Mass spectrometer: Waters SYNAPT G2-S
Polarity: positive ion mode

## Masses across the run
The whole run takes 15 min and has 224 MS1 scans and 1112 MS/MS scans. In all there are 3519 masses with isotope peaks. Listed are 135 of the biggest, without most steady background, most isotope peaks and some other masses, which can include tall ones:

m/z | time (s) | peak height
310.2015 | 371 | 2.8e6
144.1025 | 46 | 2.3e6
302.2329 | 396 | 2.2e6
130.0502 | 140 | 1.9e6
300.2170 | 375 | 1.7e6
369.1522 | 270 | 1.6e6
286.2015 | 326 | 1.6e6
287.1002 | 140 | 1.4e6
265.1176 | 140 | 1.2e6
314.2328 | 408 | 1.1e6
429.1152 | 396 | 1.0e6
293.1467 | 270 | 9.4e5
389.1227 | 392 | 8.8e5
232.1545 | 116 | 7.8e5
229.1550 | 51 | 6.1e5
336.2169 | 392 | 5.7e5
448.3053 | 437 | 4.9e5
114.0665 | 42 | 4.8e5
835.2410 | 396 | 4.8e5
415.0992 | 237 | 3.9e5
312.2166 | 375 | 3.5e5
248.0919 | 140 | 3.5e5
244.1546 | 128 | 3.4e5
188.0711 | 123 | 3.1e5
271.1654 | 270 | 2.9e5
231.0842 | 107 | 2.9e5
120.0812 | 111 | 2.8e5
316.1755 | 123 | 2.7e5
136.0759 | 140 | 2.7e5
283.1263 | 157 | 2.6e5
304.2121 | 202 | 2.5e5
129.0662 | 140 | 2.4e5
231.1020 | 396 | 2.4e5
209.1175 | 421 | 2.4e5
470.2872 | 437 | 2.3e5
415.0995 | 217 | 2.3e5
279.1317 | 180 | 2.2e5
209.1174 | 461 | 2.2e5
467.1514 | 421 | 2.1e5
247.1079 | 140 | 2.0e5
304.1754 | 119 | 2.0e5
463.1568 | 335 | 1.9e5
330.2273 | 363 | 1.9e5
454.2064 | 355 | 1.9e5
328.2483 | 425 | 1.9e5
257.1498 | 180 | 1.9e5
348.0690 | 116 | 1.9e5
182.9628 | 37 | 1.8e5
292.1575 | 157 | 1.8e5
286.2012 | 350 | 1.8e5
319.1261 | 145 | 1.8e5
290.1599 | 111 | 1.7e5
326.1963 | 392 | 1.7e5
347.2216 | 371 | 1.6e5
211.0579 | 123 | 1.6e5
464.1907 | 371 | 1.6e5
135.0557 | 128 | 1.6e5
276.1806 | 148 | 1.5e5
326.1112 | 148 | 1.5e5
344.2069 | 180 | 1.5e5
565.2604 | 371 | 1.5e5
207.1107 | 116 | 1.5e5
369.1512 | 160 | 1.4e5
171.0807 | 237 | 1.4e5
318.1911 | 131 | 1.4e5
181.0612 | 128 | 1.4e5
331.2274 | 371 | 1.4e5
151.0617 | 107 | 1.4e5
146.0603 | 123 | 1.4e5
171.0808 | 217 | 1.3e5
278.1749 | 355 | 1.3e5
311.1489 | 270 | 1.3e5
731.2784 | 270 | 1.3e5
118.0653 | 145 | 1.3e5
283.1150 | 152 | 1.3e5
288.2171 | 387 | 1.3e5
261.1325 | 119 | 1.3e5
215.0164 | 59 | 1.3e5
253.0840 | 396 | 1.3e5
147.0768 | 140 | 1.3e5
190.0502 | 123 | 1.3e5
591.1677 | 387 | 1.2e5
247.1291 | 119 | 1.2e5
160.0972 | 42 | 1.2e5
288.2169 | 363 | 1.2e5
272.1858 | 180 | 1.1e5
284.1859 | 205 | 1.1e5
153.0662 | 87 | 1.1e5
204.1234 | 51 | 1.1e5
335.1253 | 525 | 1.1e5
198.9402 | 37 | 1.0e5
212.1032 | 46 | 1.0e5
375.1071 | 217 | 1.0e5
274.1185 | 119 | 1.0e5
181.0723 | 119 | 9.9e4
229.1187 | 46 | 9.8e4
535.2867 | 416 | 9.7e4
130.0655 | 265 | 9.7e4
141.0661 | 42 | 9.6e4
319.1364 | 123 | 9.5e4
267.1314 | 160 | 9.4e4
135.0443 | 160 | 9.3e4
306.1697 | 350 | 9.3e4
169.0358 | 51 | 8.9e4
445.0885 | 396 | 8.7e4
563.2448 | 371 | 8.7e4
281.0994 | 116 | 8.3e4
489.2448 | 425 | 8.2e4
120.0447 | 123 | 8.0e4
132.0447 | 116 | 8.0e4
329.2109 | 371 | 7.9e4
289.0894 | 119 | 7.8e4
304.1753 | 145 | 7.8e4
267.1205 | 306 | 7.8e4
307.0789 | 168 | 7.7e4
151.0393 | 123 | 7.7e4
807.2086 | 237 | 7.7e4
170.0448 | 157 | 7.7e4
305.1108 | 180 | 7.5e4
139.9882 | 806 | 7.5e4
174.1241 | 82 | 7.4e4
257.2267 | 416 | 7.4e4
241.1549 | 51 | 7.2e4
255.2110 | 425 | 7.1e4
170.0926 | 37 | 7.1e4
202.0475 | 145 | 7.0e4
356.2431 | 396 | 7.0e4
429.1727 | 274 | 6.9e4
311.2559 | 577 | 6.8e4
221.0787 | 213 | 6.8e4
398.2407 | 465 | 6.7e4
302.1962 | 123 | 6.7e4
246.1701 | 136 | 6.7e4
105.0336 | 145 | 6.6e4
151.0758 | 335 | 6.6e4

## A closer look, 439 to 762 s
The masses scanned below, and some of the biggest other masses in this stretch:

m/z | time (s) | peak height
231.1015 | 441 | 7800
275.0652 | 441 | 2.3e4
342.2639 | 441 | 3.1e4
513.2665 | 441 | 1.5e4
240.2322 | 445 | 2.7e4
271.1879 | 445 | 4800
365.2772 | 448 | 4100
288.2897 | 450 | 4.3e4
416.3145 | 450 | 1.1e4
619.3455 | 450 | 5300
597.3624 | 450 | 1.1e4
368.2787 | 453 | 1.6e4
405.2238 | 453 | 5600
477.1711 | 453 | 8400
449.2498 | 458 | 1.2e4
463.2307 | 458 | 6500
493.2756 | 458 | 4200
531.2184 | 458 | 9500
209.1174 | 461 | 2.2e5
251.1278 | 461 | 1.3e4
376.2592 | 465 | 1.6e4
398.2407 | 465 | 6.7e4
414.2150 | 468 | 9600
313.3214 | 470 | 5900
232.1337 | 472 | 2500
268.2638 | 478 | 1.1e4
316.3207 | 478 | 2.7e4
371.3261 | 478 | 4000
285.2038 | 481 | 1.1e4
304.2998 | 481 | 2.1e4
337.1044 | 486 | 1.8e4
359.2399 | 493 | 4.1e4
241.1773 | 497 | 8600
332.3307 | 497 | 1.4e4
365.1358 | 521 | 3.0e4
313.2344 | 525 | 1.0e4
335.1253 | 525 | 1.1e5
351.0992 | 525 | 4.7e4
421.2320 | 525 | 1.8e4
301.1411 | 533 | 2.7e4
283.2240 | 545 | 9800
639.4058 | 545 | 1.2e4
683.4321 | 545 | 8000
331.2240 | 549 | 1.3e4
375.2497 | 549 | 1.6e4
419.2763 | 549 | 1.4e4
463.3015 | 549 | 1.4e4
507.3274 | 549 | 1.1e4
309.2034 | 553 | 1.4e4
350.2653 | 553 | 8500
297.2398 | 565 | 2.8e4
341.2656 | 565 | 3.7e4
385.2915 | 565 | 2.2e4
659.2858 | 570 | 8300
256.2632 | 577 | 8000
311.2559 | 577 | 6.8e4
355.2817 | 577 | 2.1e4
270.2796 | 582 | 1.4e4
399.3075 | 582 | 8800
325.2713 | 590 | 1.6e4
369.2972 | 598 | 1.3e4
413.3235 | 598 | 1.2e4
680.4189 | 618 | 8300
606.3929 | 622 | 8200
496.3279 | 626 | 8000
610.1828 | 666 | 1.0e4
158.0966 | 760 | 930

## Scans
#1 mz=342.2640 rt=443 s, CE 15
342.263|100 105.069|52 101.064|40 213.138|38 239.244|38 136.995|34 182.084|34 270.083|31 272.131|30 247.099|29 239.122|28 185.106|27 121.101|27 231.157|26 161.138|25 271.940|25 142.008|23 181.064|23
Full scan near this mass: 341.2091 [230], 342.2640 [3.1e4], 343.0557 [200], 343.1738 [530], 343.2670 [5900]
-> Best ion formula, uncertain: C19H36NO4+. This scan alone may not settle the call. Much of the strong signal is not assigned to this ion.

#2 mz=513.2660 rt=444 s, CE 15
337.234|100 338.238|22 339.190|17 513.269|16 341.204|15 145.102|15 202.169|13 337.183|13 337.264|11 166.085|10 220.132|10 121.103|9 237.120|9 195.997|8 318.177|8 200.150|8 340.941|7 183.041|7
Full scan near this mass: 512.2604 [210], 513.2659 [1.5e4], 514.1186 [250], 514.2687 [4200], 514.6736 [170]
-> Likely formula C24H42O10 ([M+Na]+, ion C24H42NaO10+). This scan alone may not settle the call.
Possible structures for C24H42O10 [M+Na]+ (probability):
10-Hydroxy-octadec-12Z-enoate-9-glucuronide, CCCCCC=CCC(O)C(CCCCCCCC(=O)O)OC1OC(C(=O)O)C(O)C(O)C1O (0.06)
9-Hydroxy-10-O-glucuronoside-12Z-octadecenoate, CCCCCC=CCC(OC1OC(C(=O)O)C(O)C(O)C1O)C(O)CCCCCCCC(=O)O (0.05)
12-Hydroxy-13-O-glucuronoside-octadec-9Z-enoate, CCCCCC(O)C(CC=CCCCCCCCC(=O)O)OC1OC(C(=O)O)C(O)C(O)C1O (0.04)
12-O-Glucuronoside-13-hydroxyoctadec-9Z-enoate, CCCCCC(OC1OC(C(=O)O)C(O)C(O)C1O)C(O)CC=CCCCCCCCC(=O)O (0.04)
not listed (0.81)
Assigned peaks:
513.269: C24H42NaO10+ precursor
337.234: C18H34NaO4+
337.183: C15H29O8+
145.102: C11H13+
121.103: C9H13+

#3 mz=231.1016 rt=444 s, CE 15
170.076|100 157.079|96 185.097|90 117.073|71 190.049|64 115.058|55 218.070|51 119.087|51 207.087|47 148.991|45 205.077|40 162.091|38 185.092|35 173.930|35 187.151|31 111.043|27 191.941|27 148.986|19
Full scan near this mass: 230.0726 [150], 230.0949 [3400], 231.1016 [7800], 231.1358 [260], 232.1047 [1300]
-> Best ion formula, uncertain: C14H15O3+. The call may need more than this one scan. Much of the strong signal is not assigned to this ion.

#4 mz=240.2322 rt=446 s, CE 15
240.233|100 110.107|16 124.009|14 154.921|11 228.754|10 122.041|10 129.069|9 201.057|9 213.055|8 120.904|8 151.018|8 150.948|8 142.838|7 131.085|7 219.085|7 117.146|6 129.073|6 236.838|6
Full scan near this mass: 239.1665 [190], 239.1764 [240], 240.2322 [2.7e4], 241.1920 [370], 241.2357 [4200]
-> Ion formula C15H30NO+; adduct and structure open. This scan alone may not settle the call.

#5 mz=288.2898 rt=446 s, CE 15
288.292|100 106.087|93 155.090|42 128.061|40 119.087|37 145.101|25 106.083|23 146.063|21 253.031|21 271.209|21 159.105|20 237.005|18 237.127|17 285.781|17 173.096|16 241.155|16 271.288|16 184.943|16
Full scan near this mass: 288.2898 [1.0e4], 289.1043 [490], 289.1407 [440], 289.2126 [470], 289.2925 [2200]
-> Best ion formula, uncertain: C17H38NO2+. Much of the strong signal is not assigned to this ion.

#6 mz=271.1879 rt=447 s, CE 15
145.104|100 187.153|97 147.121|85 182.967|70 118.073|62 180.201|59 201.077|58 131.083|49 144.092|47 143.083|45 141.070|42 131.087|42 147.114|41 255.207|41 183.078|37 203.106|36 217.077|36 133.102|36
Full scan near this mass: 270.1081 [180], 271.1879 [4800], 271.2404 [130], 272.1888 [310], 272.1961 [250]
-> Unassigned.

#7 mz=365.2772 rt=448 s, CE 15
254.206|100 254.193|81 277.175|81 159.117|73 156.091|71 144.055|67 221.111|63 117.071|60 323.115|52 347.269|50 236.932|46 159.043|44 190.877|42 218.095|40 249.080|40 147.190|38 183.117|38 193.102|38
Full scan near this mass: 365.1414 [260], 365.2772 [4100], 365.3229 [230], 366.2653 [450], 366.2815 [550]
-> Ion formula C19H38N2NaO3+; adduct and structure open. This ion alone may not settle the call. Much of the strong signal is not assigned to this ion.

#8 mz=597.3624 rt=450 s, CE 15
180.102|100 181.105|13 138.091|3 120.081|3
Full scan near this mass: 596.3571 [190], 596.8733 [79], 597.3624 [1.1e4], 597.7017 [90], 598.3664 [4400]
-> Tentatively Stercobilinogen, CCC1C(=O)NC(Cc2[nH]c(Cc3[nH]c(CC4NC(=O)C(C)C4CC)c(C)c3CCC(=O)O)c(CCC(=O)O)c2C)C1C (C33H48N4O6, [M+H]+).
Possible structures for C33H48N4O6 [M+H]+ (probability):
Stercobilinogen, CCC1C(=O)NC(Cc2[nH]c(Cc3[nH]c(CC4NC(=O)C(C)C4CC)c(C)c3CCC(=O)O)c(CCC(=O)O)c2C)C1C (0.69)
not listed (0.31)
Assigned peaks:
180.102: C10H14NO2+

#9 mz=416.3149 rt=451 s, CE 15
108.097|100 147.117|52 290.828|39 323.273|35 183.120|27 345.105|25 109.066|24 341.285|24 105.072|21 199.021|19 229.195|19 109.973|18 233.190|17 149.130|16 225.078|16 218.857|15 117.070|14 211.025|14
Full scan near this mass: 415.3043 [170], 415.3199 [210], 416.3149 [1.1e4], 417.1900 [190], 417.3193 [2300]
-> Ion formula C26H42NO3+; adduct and structure open. This scan alone may not settle the call. Much of the strong signal is not assigned to this ion.

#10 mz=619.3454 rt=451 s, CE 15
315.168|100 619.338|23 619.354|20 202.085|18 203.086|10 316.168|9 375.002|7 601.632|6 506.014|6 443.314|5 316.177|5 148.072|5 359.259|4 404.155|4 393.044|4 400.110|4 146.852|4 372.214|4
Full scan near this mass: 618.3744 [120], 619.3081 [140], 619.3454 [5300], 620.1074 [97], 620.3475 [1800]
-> Likely Stercobilinogen, CCC1C(=O)NC(Cc2[nH]c(Cc3[nH]c(CC4NC(=O)C(C)C4CC)c(C)c3CCC(=O)O)c(CCC(=O)O)c2C)C1C (C33H48N4O6, [M+Na]+). This scan alone may not settle the call.
Possible structures for C33H48N4O6 [M+Na]+ (probability):
Stercobilinogen, CCC1C(=O)NC(Cc2[nH]c(Cc3[nH]c(CC4NC(=O)C(C)C4CC)c(C)c3CCC(=O)O)c(CCC(=O)O)c2C)C1C (0.72)
not listed (0.28)
Assigned peaks:
619.354: C33H48N4NaO6+ precursor
443.314: C27H40N4Na+
203.086: C16H11+
148.072: C4H10N3O3+

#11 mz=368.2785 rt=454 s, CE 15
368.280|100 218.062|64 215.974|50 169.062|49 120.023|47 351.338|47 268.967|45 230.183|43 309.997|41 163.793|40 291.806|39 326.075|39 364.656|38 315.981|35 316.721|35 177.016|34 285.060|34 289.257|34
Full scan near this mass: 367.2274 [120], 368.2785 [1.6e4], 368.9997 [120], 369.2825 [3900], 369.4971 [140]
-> Best ion formula, uncertain: C21H38NO4+. This scan alone may not settle the call. Much of the strong signal is not assigned to this ion.

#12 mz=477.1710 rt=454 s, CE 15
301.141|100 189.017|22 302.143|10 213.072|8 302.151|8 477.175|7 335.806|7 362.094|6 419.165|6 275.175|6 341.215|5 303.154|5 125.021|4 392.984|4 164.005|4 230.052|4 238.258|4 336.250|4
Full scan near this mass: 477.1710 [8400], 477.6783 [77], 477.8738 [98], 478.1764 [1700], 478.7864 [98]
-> Likely formula C22H30O10 ([M+Na]+, ion C22H30NaO10+). This scan alone may not settle the call.
Possible structures for C22H30O10 [M+Na]+ (probability):
CCCCC(CC)COC(=O)c1ccccc1C(=O)OC1OC(C(=O)O)C(O)C(O)C1O (0.39)
not listed (0.61)
Assigned peaks:
477.175: C22H30NaO10+ precursor
419.165: C20H28NaO8+ (C2H2O2 lost)
301.141: C16H22NaO4+
125.021: C4H6NaO3+

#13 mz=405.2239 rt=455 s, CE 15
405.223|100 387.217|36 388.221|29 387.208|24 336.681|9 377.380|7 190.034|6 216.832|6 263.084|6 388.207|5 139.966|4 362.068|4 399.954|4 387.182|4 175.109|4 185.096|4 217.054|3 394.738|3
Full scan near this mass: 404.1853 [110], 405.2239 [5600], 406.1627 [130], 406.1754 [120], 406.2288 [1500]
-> Best ion formula, uncertain: C21H34NaO6+. The call may need more than this one scan.

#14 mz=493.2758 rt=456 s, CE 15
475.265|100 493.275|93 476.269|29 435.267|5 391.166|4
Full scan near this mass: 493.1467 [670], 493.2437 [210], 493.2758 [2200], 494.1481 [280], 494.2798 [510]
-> Precursor loses H2O to 475.265. Formula candidates: C26H41N2O5S+ 0.08.

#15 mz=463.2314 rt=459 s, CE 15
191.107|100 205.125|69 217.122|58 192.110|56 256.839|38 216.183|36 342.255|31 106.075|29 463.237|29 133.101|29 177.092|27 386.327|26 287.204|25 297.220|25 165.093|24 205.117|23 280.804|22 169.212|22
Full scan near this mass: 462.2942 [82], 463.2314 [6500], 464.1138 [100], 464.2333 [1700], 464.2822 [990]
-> Best ion formula, uncertain: C25H35O8+. This scan alone may not settle the call. Much of the strong signal is not assigned to this ion.

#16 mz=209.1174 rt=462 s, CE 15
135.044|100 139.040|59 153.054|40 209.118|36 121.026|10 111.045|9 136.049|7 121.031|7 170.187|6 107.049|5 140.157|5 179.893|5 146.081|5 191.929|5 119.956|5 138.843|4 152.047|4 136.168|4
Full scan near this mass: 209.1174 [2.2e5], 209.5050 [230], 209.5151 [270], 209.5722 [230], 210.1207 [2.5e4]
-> Likely formula C12H16O3 ([M+H]+, ion C12H17O3+).
Assigned peaks:
209.118: C12H17O3+ precursor
153.054: C8H9O3+ (C4H8 lost)
139.040: C7H7O3+ (C5H10 lost)
135.044: C8H7O2+ (C4H10O lost)
111.045: C6H7O2+ (C6H10O lost)
107.049: C7H7O+

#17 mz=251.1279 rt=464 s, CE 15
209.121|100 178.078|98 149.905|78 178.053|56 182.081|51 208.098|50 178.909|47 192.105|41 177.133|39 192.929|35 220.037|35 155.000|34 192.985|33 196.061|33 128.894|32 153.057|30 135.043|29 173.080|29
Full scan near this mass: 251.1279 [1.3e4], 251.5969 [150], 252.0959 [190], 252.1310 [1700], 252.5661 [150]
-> Best ion formula, uncertain: C14H19O4+. This scan alone may not settle the call. Much of the strong signal is not assigned to this ion.

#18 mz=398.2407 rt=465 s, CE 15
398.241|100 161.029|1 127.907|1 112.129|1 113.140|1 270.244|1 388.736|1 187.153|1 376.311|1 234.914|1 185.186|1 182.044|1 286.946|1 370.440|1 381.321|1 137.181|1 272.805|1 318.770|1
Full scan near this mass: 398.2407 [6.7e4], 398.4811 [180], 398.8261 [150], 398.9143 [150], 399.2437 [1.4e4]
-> Best ion formula, uncertain: C21H33N3NaO3+. This ion alone may not settle the call.

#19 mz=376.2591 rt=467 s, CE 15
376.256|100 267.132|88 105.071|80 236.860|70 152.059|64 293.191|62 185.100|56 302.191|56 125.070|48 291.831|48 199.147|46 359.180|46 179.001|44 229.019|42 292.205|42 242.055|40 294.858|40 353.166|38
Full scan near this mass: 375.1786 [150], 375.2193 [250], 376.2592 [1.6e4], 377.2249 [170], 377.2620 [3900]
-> Best ion formula, uncertain: C21H34N3O3+. This scan alone may not settle the call. Much of the strong signal is not assigned to this ion.

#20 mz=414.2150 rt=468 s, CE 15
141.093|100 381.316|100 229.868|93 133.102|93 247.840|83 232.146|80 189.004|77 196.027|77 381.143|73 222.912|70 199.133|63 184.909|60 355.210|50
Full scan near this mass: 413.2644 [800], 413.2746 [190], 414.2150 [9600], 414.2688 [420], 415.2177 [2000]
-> Ion formula C21H33KN3O3+; adduct and structure open. This ion alone may not settle the call. Much of the strong signal is not assigned to this ion.

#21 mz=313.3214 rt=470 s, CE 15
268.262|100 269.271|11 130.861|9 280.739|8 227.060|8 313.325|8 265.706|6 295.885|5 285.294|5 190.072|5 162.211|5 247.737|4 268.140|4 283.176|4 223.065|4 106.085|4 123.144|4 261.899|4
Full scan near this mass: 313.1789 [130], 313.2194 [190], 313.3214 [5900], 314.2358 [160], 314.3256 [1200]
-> Best ion formula, uncertain: C19H41N2O+.
Assigned peaks:
313.325: C19H41N2O+ precursor
268.262: C17H34NO+ (C2H7N lost)

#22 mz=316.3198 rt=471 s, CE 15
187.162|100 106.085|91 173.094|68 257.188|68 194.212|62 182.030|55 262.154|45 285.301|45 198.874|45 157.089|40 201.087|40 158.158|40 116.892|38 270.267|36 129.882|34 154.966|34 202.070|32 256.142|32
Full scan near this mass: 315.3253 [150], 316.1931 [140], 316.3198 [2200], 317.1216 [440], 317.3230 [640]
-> Best ion formula, uncertain: C19H42NO2+. This scan alone may not settle the call. Much of the strong signal is not assigned to this ion.

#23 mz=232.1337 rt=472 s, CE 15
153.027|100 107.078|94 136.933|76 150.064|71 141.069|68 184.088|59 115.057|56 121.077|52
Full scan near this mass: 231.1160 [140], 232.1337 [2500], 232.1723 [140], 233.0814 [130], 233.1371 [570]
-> Best ion formula, uncertain: C14H18NO2+. Much of the strong signal is not assigned to this ion.

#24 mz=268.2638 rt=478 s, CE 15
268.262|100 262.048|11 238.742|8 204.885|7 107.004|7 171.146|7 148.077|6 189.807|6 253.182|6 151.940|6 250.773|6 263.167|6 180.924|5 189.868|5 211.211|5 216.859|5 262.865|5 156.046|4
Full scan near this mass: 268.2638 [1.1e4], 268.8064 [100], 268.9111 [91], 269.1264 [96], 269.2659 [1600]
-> Best ion formula, uncertain: C17H34NO+. Possibly formed in the source.

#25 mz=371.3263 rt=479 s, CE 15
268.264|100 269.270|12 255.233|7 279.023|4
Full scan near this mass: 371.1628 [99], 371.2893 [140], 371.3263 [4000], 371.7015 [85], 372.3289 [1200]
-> Best ion formula, uncertain: C21H43N2O3+.
Assigned peaks:
268.264: C17H34NO+
255.233: C16H31O2+

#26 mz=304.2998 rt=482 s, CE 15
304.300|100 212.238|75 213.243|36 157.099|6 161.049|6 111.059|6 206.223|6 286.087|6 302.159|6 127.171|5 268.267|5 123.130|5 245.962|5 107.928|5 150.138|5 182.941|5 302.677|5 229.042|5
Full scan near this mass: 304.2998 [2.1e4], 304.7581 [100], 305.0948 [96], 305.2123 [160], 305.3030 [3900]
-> Tentatively Benzododecinium, CCCCCCCCCCCC[N+](C)(C)Cc1ccccc1 or a related isomer (C21H38N, [M]+).
Assigned peaks:
304.300: C21H38N+ precursor
212.238: C14H30N+ (C7H8 lost)

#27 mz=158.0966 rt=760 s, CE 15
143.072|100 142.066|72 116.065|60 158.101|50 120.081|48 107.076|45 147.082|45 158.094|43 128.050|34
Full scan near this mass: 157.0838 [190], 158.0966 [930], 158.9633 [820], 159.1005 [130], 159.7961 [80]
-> Likely formula C11H11N ([M+H]+, ion C11H12N+).
Possible structures for C11H11N [M+H]+ (probability):
2,6-Dimethylquinoline, Cc1ccc2nc(C)ccc2c1 (0.26)
not listed (0.74)
Assigned peaks:
142.066: C10H8N+ (CH4 lost)
128.050: C9H6N+ (C2H6 lost)
120.081: C8H10N+ (C3H2 lost)

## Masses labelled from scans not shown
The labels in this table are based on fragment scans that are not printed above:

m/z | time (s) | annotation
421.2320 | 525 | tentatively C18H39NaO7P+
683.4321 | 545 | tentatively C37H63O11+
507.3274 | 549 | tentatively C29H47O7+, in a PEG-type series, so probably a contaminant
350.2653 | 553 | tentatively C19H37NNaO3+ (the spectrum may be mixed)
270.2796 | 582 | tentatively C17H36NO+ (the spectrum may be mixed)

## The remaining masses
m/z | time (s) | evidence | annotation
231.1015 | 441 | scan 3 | tentatively C14H15O3+ (the spectrum may be mixed)
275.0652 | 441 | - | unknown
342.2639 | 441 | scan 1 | tentatively C19H36NO4+ (the spectrum may be mixed)
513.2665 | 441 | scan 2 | probably C24H42O10 [M+Na]+
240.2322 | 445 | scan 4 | probably C15H30NO+
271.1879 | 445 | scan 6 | unknown
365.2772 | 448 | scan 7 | probably C19H38N2NaO3+ (the spectrum may be mixed)
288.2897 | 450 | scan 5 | tentatively C17H38NO2+ (the spectrum may be mixed)
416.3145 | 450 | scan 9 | probably C26H42NO3+ (the spectrum may be mixed)
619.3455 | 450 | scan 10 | likely Stercobilinogen, C33H48N4O6 [M+Na]+
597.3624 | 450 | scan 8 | tentatively Stercobilinogen, C33H48N4O6 [M+H]+
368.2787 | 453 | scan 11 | tentatively C21H38NO4+ (the spectrum may be mixed)
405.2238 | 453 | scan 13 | tentatively C21H34NaO6+
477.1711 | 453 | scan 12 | probably C22H30O10 [M+Na]+
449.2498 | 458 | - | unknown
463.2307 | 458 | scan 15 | tentatively C25H35O8+ (the spectrum may be mixed)
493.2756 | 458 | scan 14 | unknown
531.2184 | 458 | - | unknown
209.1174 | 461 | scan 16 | probably C12H16O3 [M+H]+
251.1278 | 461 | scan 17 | tentatively C14H19O4+ (the spectrum may be mixed)
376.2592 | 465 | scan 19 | tentatively C21H34N3O3+ (the spectrum may be mixed)
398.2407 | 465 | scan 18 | tentatively C21H33N3NaO3+
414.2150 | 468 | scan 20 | probably C21H33KN3O3+ (the spectrum may be mixed)
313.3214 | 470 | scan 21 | tentatively C19H41N2O+
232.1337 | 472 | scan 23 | tentatively C14H18NO2+ (the spectrum may be mixed)
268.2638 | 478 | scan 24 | tentatively C17H34NO+
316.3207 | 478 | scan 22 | tentatively C19H42NO2+ (the spectrum may be mixed)
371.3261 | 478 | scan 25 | tentatively C21H43N2O3+
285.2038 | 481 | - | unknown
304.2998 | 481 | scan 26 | tentatively Benzododecinium or an isomer, C21H38N [M]+, usually a lab contaminant
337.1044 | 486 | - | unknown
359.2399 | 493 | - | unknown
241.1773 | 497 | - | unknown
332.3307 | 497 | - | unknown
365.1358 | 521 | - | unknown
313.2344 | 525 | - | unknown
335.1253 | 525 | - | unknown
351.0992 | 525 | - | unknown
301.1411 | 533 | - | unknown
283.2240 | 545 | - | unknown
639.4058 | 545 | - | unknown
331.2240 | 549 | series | probably an ethoxylated polymer, one of a series with steps of C2H4O
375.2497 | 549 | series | probably an ethoxylated polymer, one of a series with steps of C2H4O
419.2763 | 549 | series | probably an ethoxylated polymer, one of a series with steps of C2H4O
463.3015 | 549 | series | probably an ethoxylated polymer, one of a series with steps of C2H4O
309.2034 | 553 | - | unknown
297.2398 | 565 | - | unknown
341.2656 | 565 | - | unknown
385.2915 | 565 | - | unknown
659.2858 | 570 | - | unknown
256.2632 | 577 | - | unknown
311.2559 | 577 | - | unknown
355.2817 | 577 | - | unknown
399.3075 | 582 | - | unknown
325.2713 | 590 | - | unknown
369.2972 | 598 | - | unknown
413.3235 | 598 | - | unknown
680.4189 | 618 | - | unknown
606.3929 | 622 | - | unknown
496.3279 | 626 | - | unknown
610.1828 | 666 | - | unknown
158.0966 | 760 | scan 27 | probably C11H11N [M+H]+